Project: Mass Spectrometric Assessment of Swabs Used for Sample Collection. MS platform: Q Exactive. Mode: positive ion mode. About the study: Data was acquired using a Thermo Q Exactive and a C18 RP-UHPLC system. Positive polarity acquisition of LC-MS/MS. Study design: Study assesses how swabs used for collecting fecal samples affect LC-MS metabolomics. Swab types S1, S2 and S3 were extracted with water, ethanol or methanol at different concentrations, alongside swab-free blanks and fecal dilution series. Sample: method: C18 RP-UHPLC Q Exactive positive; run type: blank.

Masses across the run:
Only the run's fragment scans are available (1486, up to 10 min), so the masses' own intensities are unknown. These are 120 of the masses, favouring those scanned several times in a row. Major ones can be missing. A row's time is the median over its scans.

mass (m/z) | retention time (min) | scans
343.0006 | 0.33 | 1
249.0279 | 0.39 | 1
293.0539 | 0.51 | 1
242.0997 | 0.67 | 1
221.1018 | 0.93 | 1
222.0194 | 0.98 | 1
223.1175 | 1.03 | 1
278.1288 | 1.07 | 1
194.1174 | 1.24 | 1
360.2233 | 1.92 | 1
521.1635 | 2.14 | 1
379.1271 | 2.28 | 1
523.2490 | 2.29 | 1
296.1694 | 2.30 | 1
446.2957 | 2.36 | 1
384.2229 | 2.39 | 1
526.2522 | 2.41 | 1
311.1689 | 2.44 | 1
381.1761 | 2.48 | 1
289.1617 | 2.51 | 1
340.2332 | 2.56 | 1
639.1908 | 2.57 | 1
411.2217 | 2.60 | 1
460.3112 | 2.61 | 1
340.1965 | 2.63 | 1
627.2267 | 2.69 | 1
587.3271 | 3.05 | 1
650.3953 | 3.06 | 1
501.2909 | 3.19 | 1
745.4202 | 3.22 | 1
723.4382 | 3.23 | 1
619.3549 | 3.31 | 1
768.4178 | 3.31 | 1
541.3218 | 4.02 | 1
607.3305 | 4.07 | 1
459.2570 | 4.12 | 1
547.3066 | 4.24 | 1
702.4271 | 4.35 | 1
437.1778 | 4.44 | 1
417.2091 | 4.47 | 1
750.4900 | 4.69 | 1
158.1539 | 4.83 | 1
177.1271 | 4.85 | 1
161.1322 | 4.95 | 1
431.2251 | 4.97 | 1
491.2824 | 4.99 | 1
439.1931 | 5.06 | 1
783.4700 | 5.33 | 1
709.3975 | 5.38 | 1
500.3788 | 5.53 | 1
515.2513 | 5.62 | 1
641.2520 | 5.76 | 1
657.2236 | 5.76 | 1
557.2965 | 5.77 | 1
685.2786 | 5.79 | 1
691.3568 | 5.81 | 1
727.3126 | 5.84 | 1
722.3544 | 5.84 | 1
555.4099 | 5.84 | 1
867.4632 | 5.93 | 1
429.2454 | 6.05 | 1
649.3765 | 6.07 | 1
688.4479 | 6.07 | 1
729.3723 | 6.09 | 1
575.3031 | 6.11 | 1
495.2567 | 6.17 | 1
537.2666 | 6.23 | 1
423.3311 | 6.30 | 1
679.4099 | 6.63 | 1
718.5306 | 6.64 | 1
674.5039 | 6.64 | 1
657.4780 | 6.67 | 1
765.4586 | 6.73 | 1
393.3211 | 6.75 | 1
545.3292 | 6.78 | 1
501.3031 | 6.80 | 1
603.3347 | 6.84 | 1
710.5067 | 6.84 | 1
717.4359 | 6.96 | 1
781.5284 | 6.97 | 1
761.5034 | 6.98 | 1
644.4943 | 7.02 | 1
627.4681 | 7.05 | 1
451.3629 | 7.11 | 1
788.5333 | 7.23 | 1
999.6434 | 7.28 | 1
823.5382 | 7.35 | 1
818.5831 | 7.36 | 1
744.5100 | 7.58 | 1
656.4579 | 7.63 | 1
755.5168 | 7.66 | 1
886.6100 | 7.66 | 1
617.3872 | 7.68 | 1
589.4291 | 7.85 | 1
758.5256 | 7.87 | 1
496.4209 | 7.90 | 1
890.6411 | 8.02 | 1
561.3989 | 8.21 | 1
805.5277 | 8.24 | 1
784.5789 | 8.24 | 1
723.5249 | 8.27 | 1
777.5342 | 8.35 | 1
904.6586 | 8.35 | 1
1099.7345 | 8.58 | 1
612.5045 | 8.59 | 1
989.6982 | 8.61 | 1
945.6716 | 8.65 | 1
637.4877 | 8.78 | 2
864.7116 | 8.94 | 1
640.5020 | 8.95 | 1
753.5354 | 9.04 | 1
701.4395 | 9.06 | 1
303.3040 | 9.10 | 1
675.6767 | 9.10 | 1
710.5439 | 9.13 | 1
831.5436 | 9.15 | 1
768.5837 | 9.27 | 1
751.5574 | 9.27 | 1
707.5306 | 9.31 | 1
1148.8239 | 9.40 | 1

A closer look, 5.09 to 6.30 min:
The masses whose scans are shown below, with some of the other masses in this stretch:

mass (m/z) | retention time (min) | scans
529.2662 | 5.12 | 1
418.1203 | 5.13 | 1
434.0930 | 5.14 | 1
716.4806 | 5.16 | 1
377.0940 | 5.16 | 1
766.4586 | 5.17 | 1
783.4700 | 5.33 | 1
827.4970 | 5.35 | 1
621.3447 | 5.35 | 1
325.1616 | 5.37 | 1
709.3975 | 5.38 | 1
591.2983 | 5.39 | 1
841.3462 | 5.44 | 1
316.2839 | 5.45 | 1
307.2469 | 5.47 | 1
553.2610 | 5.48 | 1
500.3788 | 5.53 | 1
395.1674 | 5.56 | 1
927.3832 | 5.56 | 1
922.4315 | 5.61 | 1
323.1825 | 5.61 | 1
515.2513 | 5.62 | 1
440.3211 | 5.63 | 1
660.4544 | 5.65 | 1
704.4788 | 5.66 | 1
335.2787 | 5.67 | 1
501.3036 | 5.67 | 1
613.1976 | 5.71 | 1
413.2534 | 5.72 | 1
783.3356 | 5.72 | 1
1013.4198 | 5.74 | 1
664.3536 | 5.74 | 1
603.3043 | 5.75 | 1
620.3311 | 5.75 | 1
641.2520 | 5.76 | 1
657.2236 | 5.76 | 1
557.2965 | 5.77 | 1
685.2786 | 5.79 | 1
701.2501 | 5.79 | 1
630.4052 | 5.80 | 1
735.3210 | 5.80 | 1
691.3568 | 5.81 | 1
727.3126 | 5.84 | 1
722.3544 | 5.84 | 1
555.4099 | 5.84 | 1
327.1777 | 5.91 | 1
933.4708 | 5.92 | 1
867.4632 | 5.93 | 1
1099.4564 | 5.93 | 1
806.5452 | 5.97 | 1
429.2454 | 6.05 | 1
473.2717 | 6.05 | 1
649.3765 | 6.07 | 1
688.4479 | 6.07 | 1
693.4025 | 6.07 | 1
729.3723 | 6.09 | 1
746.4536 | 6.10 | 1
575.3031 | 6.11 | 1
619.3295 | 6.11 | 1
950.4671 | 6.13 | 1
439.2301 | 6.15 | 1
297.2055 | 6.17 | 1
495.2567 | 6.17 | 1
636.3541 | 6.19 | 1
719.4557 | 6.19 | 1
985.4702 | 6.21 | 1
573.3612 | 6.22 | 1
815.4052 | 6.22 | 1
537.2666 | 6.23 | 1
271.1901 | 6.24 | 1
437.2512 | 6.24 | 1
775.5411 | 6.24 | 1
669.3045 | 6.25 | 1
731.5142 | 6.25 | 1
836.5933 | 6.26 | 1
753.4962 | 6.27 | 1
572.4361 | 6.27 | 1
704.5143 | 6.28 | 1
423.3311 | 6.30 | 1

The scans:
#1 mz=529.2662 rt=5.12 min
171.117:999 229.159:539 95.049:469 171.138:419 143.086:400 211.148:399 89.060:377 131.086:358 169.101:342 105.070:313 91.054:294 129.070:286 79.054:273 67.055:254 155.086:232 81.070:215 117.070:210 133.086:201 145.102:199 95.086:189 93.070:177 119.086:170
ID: Ion C26H41O11+, likely [M+H]+ of C26H40O11; structure open. (p = 0.79).
Peak formulas, by exact mass:
  67.055 = C5H7+
  79.054 = C6H7+
  81.070 = C6H9+
  89.060 = C4H9O2+
  91.054 = C7H7+
  93.070 = C7H9+
  95.049 = C6H7O+
  95.086 = C7H11+
  105.070 = C8H9+
  117.070 = C9H9+
  119.086 = C9H11+
  129.070 = C10H9+
  131.086 = C10H11+
  143.086 = C11H11+
  145.102 = C11H13+
  155.086 = C12H11+
  169.101 = C13H13+
  171.117 = C13H15+
  171.138 = C10H19O2+
  211.148 = C16H19+
  229.159 = C16H21O+

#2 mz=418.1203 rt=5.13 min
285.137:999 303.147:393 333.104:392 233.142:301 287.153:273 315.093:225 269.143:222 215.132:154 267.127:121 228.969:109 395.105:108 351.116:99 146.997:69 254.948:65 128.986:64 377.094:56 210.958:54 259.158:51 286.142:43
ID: Likely metal adduct ion. (p = 0.57)

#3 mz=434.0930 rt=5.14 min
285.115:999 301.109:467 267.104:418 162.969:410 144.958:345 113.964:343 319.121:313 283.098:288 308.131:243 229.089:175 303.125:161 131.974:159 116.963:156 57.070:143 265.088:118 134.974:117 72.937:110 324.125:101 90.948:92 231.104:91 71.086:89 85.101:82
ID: Probably not a sample metabolite as such: iron adduct ion, FeC16H28NO7S+. (p = 0.51)

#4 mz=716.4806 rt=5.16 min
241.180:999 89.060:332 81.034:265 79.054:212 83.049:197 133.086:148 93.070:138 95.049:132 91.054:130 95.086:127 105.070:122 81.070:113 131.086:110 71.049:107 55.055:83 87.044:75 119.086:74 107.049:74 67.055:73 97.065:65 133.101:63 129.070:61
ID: By mass alone: 131.086 C10H11+, 129.070 C10H9+, 119.086 C9H11+, 107.049 C7H7O+, 105.070 C8H9+, 97.065 C6H9O+, 95.086 C7H11+, 95.049 C6H7O+, 93.070 C7H9+, 91.054 C7H7+, 89.060 C4H9O2+, 87.044 C4H7O2+, 83.049 C5H7O+, 81.070 C6H9+, 81.034 C5H5O+, 79.054 C6H7+, 71.049 C4H7O+, 67.055 C5H7+, 55.055 C4H7+. No formula scored well. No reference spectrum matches.

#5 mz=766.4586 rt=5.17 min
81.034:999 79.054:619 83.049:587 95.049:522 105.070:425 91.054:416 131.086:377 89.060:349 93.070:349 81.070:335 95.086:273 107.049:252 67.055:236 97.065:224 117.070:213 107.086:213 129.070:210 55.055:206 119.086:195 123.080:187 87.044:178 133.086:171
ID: By mass alone: 131.086 C10H11+, 129.070 C10H9+, 123.080 C8H11O+, 119.086 C9H11+, 117.070 C9H9+, 107.086 C8H11+, 107.049 C7H7O+, 105.070 C8H9+, 97.065 C6H9O+, 95.086 C7H11+, 95.049 C6H7O+, 93.070 C7H9+, 91.054 C7H7+, 89.060 C4H9O2+, 87.044 C4H7O2+, 83.049 C5H7O+, 81.070 C6H9+, 81.034 C5H5O+, 79.054 C6H7+, 67.055 C5H7+, 55.055 C4H7+. No formula scored well. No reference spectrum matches.

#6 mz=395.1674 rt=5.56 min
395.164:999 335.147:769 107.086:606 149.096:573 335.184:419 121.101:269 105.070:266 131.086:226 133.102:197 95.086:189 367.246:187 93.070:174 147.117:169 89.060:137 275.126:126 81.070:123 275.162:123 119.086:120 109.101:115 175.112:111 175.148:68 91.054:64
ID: Mass differences fit C2H4O2 to 335.147. By mass alone: 149.096 C10H13O+, 147.117 C11H15+, 131.086 C10H11+, 121.101 C9H13+, 119.086 C9H11+, 109.101 C8H13+, 107.086 C8H11+, 105.070 C8H9+, 95.086 C7H11+, 93.070 C7H9+, 91.054 C7H7+, 89.060 C4H9O2+, 81.070 C6H9+. Formula candidates: C18H28NaO8+, score 0.25. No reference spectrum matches.

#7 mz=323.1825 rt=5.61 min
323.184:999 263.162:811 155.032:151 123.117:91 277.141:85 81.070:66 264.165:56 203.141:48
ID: Ion C16H28NaO5+, likely [M+Na]+ of C16H28O5; structure open. (p = 0.95).
Peak formulas, by exact mass:
  81.070 = C6H9+
  123.117 = C9H15+
  155.032 = C5H8NaO4+
  203.141 = C12H20NaO+
  263.162 = C14H24NaO3+ (C2H4O2 lost)
  277.141 = C14H22NaO4+ (C2H6O lost)
  323.184 = C16H28NaO5+ (precursor)

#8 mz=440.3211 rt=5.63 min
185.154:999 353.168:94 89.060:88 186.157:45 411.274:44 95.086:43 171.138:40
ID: By mass alone: 89.060 C4H9O2+. Formula candidates: C21H46NO8+, score 0.38. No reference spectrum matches.

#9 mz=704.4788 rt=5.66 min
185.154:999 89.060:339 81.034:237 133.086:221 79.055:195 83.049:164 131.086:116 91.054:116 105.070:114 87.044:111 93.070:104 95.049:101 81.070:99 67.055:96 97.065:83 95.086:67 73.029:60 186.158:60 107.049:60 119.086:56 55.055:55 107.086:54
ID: Ion C33H70NO14+, likely [M+NH4]+ of C33H66O14; structure open. (p = 0.94).
Ranked candidates for C33H66O14 [M+NH4]+:
  CCCCCCCCC(=O)OCCOCCOCCOCCOCCOCCOCCOCCOCCOCCOCCOCCO, p=0.43
  not listed, p=0.57
Peak formulas, by exact mass:
  55.055 = C4H7+
  67.055 = C5H7+
  73.029 = C3H5O2+
  79.055 = C6H7+
  81.034 = C5H5O+
  81.070 = C6H9+
  83.049 = C5H7O+
  87.044 = C4H7O2+
  89.060 = C4H9O2+
  91.054 = C7H7+
  93.070 = C7H9+
  95.049 = C6H7O+
  95.086 = C7H11+
  97.065 = C6H9O+
  105.070 = C8H9+
  107.049 = C7H7O+
  107.086 = C8H11+
  119.086 = C9H11+
  131.086 = C10H11+
  185.154 = C11H21O2+

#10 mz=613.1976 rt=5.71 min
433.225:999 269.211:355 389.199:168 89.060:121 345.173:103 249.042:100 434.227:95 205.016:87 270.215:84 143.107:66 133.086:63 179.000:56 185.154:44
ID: Level 4: C32H31F3N2O5S | [M+H]+.
Peak formulas, by exact mass:
  143.107 = C8H15O2+
  179.000 = C5H7O5S+
  185.154 = C11H21O2+
  205.016 = C7H9O5S+

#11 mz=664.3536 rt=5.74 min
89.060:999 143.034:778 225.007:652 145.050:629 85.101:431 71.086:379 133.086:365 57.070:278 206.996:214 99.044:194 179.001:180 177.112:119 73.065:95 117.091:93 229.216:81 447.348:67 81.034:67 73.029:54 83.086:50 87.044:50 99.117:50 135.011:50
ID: Ion C28H58NO14S+, likely [M+NH4]+ of C28H54O14S; structure open. (p = 0.93). Likely class: Fatty Acyls.
Ranked candidates for C28H54O14S [M+NH4]+:
  CCCCCCCCCCOCCOCCOCCOCCOCCOCCOCCOC(=O)CC(C(=O)O)S(=O)(=O)O (in silico), p=0.05
  CCCCCCCCCCOCCOCCOCCOCCOCCOCCOCCOC(=O)C(CC(=O)O)S(=O)(=O)O (in silico), p=0.05
  not listed, p=0.90
Peak formulas, by exact mass:
  57.070 = C4H9+
  71.086 = C5H11+
  73.029 = C3H5O2+
  73.065 = C4H9O+
  81.034 = C5H5O+
  83.086 = C6H11+
  85.101 = C6H13+
  87.044 = C4H7O2+
  89.060 = C4H9O2+
  99.044 = C5H7O2+
  99.117 = C7H15+
  117.091 = C6H13O2+
  135.011 = C4H7O3S+
  143.034 = C6H7O4+
  145.050 = C6H9O4+
  179.001 = C5H7O5S+
  206.996 = C6H7O6S+
  225.007 = C6H9O7S+
  229.216 = C14H29O2+

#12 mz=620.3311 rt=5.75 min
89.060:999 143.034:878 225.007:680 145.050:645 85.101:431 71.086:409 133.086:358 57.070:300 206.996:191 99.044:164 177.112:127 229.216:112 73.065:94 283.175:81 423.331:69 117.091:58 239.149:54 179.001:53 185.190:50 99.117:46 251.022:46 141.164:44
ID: Ion C26H54NO13S+, likely [M+NH4]+ of C26H50O13S; structure open. (p = 0.96). Likely class: Fatty Acyls.
Ranked candidates for C26H50O13S [M+NH4]+:
  CCCCCCCCCCOCCOCCOCCOCCOCCOCCOC(=O)C(CC(=O)O)S(=O)(=O)O (in silico), p=0.06
  CCCCCCCCCCOCCOCCOCCOCCOCCOCCOC(=O)CC(C(=O)O)S(=O)(=O)O (in silico), p=0.05
  not listed, p=0.89
Peak formulas, by exact mass:
  57.070 = C4H9+
  71.086 = C5H11+
  73.065 = C4H9O+
  85.101 = C6H13+
  89.060 = C4H9O2+
  99.044 = C5H7O2+
  99.117 = C7H15+
  117.091 = C6H13O2+
  141.164 = C10H21+
  143.034 = C6H7O4+
  145.050 = C6H9O4+
  179.001 = C5H7O5S+
  185.190 = C12H25O+
  206.996 = C6H7O6S+
  225.007 = C6H9O7S+
  229.216 = C14H29O2+
  239.149 = C10H23O6+
  251.022 = C8H11O7S+
  283.175 = C12H27O7+
  423.331 = C22H47O7+

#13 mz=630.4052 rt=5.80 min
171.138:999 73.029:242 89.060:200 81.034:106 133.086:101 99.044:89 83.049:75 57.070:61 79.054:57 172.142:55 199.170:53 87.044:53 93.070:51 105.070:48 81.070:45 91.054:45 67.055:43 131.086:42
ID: Ion C29H60NO13+, likely [M+NH4]+ of C29H56O13; structure open. (p = 0.97). Likely class: Carboxylic acids and derivatives.
Ranked candidates for C29H56O13 [M+NH4]+:
  CCCCCCCC(=O)OCCOCCOCCOCCOCCOCCOCCOCCOCCOCCC(=O)O, p=0.42
  CCCCCCCC(=O)OCCOCCOCCOCCOCCOCCOCCOCCOCCOCC(=O)OC, p=0.14
  CCCCC(CC)C(=O)OCCOCCOCCOCCOCCOCCOCCOCCOCCOCCC(=O)O, p=0.08
  not listed, p=0.36
Peak formulas, by exact mass:
  57.070 = C4H9+
  67.055 = C5H7+
  73.029 = C3H5O2+
  79.054 = C6H7+
  81.034 = C5H5O+
  81.070 = C6H9+
  83.049 = C5H7O+
  87.044 = C4H7O2+
  89.060 = C4H9O2+
  91.054 = C7H7+
  93.070 = C7H9+
  99.044 = C5H7O2+
  105.070 = C8H9+
  131.086 = C10H11+
  171.138 = C10H19O2+
  199.170 = C12H23O2+

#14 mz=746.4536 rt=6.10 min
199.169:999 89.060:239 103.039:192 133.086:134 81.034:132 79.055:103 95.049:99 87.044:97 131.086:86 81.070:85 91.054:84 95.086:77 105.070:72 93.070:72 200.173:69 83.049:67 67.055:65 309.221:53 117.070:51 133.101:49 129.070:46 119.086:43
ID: By mass alone: 131.086 C10H11+, 117.070 C9H9+, 105.070 C8H9+, 103.039 C4H7O3+, 95.086 C7H11+, 95.049 C6H7O+, 93.070 C7H9+, 91.054 C7H7+, 89.060 C4H9O2+, 87.044 C4H7O2+, 83.049 C5H7O+, 81.070 C6H9+, 81.034 C5H5O+, 79.055 C6H7+, 67.055 C5H7+. Formula candidates: C34H68NO16+, score 0.40. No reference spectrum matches.

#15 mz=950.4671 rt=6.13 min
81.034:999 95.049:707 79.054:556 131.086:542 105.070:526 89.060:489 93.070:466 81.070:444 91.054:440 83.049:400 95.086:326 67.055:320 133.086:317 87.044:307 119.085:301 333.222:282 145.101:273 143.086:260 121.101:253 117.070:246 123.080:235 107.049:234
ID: By mass alone: 145.101 C11H13+, 143.086 C11H11+, 131.086 C10H11+, 121.101 C9H13+, 119.085 C9H11+, 117.070 C9H9+, 107.049 C7H7O+, 105.070 C8H9+, 95.086 C7H11+, 95.049 C6H7O+, 93.070 C7H9+, 91.054 C7H7+, 89.060 C4H9O2+, 87.044 C4H7O2+, 83.049 C5H7O+, 81.070 C6H9+, 81.034 C5H5O+, 79.054 C6H7+, 67.055 C5H7+. No formula scored well. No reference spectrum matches.

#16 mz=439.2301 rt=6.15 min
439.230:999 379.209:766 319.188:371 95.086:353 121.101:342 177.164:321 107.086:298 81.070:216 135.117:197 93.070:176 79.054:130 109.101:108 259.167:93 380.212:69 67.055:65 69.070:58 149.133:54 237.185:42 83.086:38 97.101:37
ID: Ion C21H36NaO8+, likely [M+Na]+ of C21H36O8; structure open. (p = 0.97). Likely class: Carboxylic acids and derivatives.
Peak formulas, by exact mass:
  67.055 = C5H7+
  69.070 = C5H9+
  79.054 = C6H7+
  81.070 = C6H9+
  83.086 = C6H11+
  93.070 = C7H9+
  95.086 = C7H11+
  97.101 = C7H13+
  107.086 = C8H11+
  109.101 = C8H13+
  121.101 = C9H13+
  135.117 = C10H15+
  149.133 = C11H17+
  177.164 = C13H21+
  237.185 = C15H25O2+
  259.167 = C15H24NaO2+
  319.188 = C17H28NaO4+
  379.209 = C19H32NaO6+ (C2H4O2 lost)
  439.230 = C21H36NaO8+ (precursor)

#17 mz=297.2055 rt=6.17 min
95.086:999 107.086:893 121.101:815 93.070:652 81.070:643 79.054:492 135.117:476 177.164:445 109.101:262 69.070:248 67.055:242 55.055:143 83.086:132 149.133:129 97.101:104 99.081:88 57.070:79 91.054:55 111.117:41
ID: C17H29O4+ fits the precursor's mass; [M+H]+ of C17H28O4. Structure not assigned.
Peak formulas, by exact mass:
  55.055 = C4H7+
  57.070 = C4H9+
  67.055 = C5H7+
  69.070 = C5H9+
  79.054 = C6H7+
  81.070 = C6H9+
  83.086 = C6H11+
  91.054 = C7H7+
  93.070 = C7H9+
  95.086 = C7H11+
  97.101 = C7H13+
  99.081 = C6H11O+
  107.086 = C8H11+
  109.101 = C8H13+
  111.117 = C8H15+
  121.101 = C9H13+
  135.117 = C10H15+
  149.133 = C11H17+
  177.164 = C13H21+

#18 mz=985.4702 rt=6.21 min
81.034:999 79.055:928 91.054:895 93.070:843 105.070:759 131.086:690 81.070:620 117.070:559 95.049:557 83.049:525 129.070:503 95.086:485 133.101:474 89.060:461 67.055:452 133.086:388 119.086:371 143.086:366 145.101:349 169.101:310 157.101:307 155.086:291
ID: By mass alone: 169.101 C13H13+, 157.101 C12H13+, 155.086 C12H11+, 145.101 C11H13+, 143.086 C11H11+, 131.086 C10H11+, 129.070 C10H9+, 119.086 C9H11+, 117.070 C9H9+, 105.070 C8H9+, 95.086 C7H11+, 95.049 C6H7O+, 93.070 C7H9+, 91.054 C7H7+, 89.060 C4H9O2+, 83.049 C5H7O+, 81.070 C6H9+, 81.034 C5H5O+, 79.055 C6H7+, 67.055 C5H7+. No formula scored well. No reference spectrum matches.

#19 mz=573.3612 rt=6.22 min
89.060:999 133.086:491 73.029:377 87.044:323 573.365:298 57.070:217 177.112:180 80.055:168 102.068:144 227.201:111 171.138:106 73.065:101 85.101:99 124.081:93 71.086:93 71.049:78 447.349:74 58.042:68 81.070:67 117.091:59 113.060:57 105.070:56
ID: By mass alone: 171.138 C10H19O2+, 117.091 C6H13O2+, 113.060 C6H9O2+, 105.070 C8H9+, 89.060 C4H9O2+, 87.044 C4H7O2+, 85.101 C6H13+, 81.070 C6H9+, 73.065 C4H9O+, 73.029 C3H5O2+, 71.086 C5H11+, 71.049 C4H7O+, 57.070 C4H9+. Formula candidates: C30H53O10+, score 0.24. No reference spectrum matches.

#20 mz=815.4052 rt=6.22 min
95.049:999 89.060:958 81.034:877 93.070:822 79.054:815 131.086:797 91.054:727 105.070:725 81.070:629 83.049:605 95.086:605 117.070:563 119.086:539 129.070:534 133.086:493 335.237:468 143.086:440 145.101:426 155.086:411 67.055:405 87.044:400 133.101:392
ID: By mass alone: 155.086 C12H11+, 145.101 C11H13+, 143.086 C11H11+, 131.086 C10H11+, 129.070 C10H9+, 119.086 C9H11+, 117.070 C9H9+, 105.070 C8H9+, 95.086 C7H11+, 95.049 C6H7O+, 93.070 C7H9+, 91.054 C7H7+, 89.060 C4H9O2+, 87.044 C4H7O2+, 83.049 C5H7O+, 81.070 C6H9+, 81.034 C5H5O+, 79.054 C6H7+, 67.055 C5H7+. No formula scored well. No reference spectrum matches.

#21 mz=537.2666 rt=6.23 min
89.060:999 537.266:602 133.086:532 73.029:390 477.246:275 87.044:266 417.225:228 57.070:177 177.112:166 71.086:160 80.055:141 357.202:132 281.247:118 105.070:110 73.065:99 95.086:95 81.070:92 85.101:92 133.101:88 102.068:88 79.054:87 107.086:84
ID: Ion C26H42NaO10+, likely [M+Na]+ of C26H42O10; structure open. (p = 0.95).
Peak formulas, by exact mass:
  57.070 = C4H9+
  71.086 = C5H11+
  73.029 = C3H5O2+
  73.065 = C4H9O+
  79.054 = C6H7+
  81.070 = C6H9+
  85.101 = C6H13+
  87.044 = C4H7O2+
  89.060 = C4H9O2+
  95.086 = C7H11+
  105.070 = C8H9+
  107.086 = C8H11+
  281.247 = C18H33O2+
  417.225 = C22H34NaO6+
  477.246 = C24H38NaO8+ (C2H4O2 lost)
  537.266 = C26H42NaO10+ (precursor)

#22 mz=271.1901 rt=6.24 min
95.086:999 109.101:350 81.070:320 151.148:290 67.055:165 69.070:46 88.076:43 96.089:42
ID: Ion C15H27O4+, likely [M+H]+ of C15H26O4; structure open. (p = 0.90).
Peak formulas, by exact mass:
  67.055 = C5H7+
  69.070 = C5H9+
  81.070 = C6H9+
  95.086 = C7H11+
  109.101 = C8H13+
  151.148 = C11H19+

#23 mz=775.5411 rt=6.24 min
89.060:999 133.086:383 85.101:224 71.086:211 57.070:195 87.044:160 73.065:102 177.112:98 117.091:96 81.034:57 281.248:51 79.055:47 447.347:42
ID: Ion C38H79O15+, likely [M+H]+ of C38H78O15; structure open. (p = 0.78).
Ranked candidates for C38H78O15 [M+H]+:
  CCCCCCCCCCOCCOCCOCCOCCOCCOCCOCCOCCOCCOCCOCCOCCOCCOCCO, p=0.37
  not listed, p=0.63
Peak formulas, by exact mass:
  57.070 = C4H9+
  71.086 = C5H11+
  73.065 = C4H9O+
  79.055 = C6H7+
  81.034 = C5H5O+
  85.101 = C6H13+
  87.044 = C4H7O2+
  89.060 = C4H9O2+
  117.091 = C6H13O2+
  281.248 = C18H33O2+

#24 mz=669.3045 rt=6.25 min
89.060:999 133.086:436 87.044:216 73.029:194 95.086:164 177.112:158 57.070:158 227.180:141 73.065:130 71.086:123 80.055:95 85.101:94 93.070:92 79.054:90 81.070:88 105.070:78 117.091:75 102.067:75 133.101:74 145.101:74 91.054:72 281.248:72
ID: By mass alone: 145.101 C11H13+, 117.091 C6H13O2+, 105.070 C8H9+, 95.086 C7H11+, 93.070 C7H9+, 91.054 C7H7+, 89.060 C4H9O2+, 87.044 C4H7O2+, 85.101 C6H13+, 81.070 C6H9+, 79.054 C6H7+, 73.065 C4H9O+, 73.029 C3H5O2+, 71.086 C5H11+, 57.070 C4H9+. Formula candidates: C40H45O9+, score 0.33. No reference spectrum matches.

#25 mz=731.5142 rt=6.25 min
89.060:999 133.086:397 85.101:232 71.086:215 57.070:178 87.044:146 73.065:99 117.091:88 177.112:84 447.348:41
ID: Ion C36H75O14+, likely [M+H]+ of C36H74O14; structure open. (p = 0.94). Likely class: Organooxygen compounds.
Ranked candidates for C36H74O14 [M+H]+:
  CCCCCCCCCCOCCOCCOCCOCCOCCOCCOCCOCCOCCOCCOCCOCCOCCO, p=0.48
  not listed, p=0.52
Peak formulas, by exact mass:
  57.070 = C4H9+
  71.086 = C5H11+
  73.065 = C4H9O+
  85.101 = C6H13+
  87.044 = C4H7O2+
  89.060 = C4H9O2+
  117.091 = C6H13O2+

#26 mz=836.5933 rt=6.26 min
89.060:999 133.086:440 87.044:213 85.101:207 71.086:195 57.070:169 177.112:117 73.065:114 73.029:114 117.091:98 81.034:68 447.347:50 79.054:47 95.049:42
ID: Ion C40H86NO16+, likely [M+NH4]+ of C40H82O16; structure open. (p = 0.88). Likely class: Organooxygen compounds.
Ranked candidates for C40H82O16 [M+NH4]+:
  CCCCCCCCCCOCCOCCOCCOCCOCCOCCOCCOCCOCCOCCOCCOCCOCCOCCOCCO, p=0.48
  not listed, p=0.52
Peak formulas, by exact mass:
  57.070 = C4H9+
  71.086 = C5H11+
  73.029 = C3H5O2+
  73.065 = C4H9O+
  79.054 = C6H7+
  81.034 = C5H5O+
  85.101 = C6H13+
  87.044 = C4H7O2+
  89.060 = C4H9O2+
  95.049 = C6H7O+
  117.091 = C6H13O2+
  447.347 = C28H47O4+

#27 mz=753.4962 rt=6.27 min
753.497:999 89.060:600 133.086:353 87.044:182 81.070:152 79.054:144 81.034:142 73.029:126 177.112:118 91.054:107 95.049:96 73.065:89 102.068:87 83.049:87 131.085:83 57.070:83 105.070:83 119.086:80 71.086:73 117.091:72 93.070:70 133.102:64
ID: Elutes with scan 25, and together they fit one molecule, C36H74O14, as [M+H]+ there and [M+Na]+ here. [M+Na]+ of C36H74O14; a weak lead is CCCCCCCCCCOCCOCCOCCOCCOCCOCCOCCOCCOCCOCCOCCOCCOCCO or something close to it. (p = 0.55). Likely class: Organooxygen compounds. This ion alone may not settle the call.
Peak formulas, by exact mass:
  57.070 = C4H9+
  71.086 = C5H11+
  73.029 = C3H5O2+
  73.065 = C4H9O+
  79.054 = C6H7+
  81.034 = C5H5O+
  81.070 = C6H9+
  83.049 = C5H7O+
  87.044 = C4H7O2+
  89.060 = C4H9O2+
  91.054 = C7H7+
  93.070 = C7H9+
  95.049 = C6H7O+
  105.070 = C8H9+
  117.091 = C6H13O2+
  119.086 = C9H11+
  131.085 = C10H11+
  753.497 = C36H74NaO14+ (precursor)

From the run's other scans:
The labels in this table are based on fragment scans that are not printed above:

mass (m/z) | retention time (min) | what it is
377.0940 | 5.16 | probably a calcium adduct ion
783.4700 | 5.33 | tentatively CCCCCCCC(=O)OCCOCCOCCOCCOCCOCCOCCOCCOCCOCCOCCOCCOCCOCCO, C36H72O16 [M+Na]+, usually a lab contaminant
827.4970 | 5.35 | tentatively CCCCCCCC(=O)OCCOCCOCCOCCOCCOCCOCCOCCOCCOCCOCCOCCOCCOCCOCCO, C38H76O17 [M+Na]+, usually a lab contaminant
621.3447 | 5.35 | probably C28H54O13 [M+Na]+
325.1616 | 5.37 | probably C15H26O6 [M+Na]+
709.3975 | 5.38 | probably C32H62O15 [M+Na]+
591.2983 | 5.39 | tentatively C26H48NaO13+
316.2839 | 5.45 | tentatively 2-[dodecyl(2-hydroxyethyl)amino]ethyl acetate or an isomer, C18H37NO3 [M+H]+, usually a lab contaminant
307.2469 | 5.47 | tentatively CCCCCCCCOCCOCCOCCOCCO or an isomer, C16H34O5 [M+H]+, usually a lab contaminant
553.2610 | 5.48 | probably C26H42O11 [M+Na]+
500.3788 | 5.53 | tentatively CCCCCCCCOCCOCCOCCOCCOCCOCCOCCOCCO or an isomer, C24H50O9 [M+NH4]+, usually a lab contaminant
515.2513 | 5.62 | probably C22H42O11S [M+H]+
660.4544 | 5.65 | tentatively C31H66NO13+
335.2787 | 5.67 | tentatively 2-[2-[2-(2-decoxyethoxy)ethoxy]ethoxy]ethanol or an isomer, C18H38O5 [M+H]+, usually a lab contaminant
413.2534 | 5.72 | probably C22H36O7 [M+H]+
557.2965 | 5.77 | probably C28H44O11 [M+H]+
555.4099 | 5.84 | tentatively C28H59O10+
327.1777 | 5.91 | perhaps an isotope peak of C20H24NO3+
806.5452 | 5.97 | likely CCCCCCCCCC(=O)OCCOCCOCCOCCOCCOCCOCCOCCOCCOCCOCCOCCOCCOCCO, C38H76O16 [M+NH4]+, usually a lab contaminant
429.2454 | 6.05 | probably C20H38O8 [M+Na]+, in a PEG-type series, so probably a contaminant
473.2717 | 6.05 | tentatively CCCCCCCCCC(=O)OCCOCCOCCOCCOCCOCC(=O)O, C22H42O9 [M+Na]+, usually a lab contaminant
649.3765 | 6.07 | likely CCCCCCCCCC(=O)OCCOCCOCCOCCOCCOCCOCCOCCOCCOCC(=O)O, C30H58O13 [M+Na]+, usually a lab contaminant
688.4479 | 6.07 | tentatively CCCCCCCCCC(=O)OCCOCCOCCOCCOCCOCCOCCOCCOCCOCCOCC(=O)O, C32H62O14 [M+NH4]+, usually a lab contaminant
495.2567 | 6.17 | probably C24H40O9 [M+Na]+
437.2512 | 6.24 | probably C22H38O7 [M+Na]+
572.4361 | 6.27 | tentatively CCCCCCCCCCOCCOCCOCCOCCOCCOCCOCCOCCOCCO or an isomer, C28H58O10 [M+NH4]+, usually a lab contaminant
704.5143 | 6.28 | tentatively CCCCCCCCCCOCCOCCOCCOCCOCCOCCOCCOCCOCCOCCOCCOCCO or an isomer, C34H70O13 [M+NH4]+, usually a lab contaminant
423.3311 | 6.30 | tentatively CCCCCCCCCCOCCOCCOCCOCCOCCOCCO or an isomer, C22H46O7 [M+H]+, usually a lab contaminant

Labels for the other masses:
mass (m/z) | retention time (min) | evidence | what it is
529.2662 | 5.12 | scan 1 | probably C26H40O11 [M+H]+
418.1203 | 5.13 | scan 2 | probably a metal adduct ion
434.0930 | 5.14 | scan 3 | probably an iron adduct ion
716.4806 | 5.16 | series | likely a PEG-type polymer or detergent, in a series 44.026 Da apart in neutral mass
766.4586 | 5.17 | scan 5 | not assigned
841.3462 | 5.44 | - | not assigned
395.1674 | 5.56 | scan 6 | not assigned
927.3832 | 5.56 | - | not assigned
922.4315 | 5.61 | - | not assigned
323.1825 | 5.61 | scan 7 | probably C16H28O5 [M+Na]+
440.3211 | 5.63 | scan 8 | not assigned
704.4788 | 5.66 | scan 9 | probably C33H66O14 [M+NH4]+
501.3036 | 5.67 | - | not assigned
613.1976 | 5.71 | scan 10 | probably C32H31F3N2O5S [M+H]+
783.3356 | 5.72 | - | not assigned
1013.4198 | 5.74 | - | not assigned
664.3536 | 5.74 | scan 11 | probably C28H54O14S [M+NH4]+
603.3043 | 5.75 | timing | probably [M+H]+ of the molecule that gives 620.3311 (C26H50O13S)
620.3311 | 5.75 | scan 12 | probably C26H50O13S [M+NH4]+
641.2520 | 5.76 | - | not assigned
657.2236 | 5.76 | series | likely a PEG-type polymer or detergent, in a series 44.026 Da apart in neutral mass
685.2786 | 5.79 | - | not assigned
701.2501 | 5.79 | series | likely a PEG-type polymer or detergent, in a series 44.026 Da apart in neutral mass
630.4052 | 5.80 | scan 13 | probably C29H56O13 [M+NH4]+
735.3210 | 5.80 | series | likely a PEG-type polymer or detergent, in a series 44.026 Da apart in neutral mass
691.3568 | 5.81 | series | likely a PEG-type polymer or detergent, in a series 44.026 Da apart in neutral mass
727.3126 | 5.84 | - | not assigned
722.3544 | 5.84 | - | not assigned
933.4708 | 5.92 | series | likely a PEG-type polymer or detergent, in a series 44.026 Da apart in neutral mass
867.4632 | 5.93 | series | likely a PEG-type polymer or detergent, in a series 44.026 Da apart in neutral mass
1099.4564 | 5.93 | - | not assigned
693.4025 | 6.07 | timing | probably [M+Na]+ of the molecule that gives 688.4479 (C32H62O14), usually a lab contaminant
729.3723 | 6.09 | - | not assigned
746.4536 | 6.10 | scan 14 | not assigned
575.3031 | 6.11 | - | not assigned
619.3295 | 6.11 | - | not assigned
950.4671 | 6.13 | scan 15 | not assigned
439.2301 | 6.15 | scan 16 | probably C21H36O8 [M+Na]+
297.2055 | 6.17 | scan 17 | probably C17H28O4 [M+H]+
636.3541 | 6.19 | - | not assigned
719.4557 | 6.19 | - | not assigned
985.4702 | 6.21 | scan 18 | not assigned
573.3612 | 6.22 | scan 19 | not assigned
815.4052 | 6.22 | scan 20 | not assigned
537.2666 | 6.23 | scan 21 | probably C26H42O10 [M+Na]+
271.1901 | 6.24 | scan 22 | probably C15H26O4 [M+H]+
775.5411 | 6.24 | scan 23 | probably C38H78O15 [M+H]+
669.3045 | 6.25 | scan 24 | not assigned
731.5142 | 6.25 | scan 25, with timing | probably [M+H]+ of the molecule that gives 753.4962 (C36H74O14), usually a lab contaminant
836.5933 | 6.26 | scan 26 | probably C40H82O16 [M+NH4]+
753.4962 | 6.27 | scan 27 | tentatively CCCCCCCCCCOCCOCCOCCOCCOCCOCCOCCOCCOCCOCCOCCOCCOCCO or an isomer, C36H74O14 [M+Na]+, usually a lab contaminant

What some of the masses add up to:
- At 5.75 min, 2 masses probably come from one molecule, C26H50O13S: 620.3311 [M+NH4]+ and 603.3043 [M+H]+.
- At 6.07 min, 2 masses probably come from one molecule, tentatively CCCCCCCCCC(=O)OCCOCCOCCOCCOCCOCCOCCOCCOCCOCCOCC(=O)O (C32H62O14), usually a lab contaminant: 688.4479 [M+NH4]+ and 693.4025 [M+Na]+.
- At 6.27 min, 2 masses probably come from one molecule, tentatively CCCCCCCCCCOCCOCCOCCOCCOCCOCCOCCOCCOCCOCCOCCOCCOCCO or an isomer (C36H74O14), usually a lab contaminant: 753.4962 [M+Na]+ and 731.5142 [M+H]+.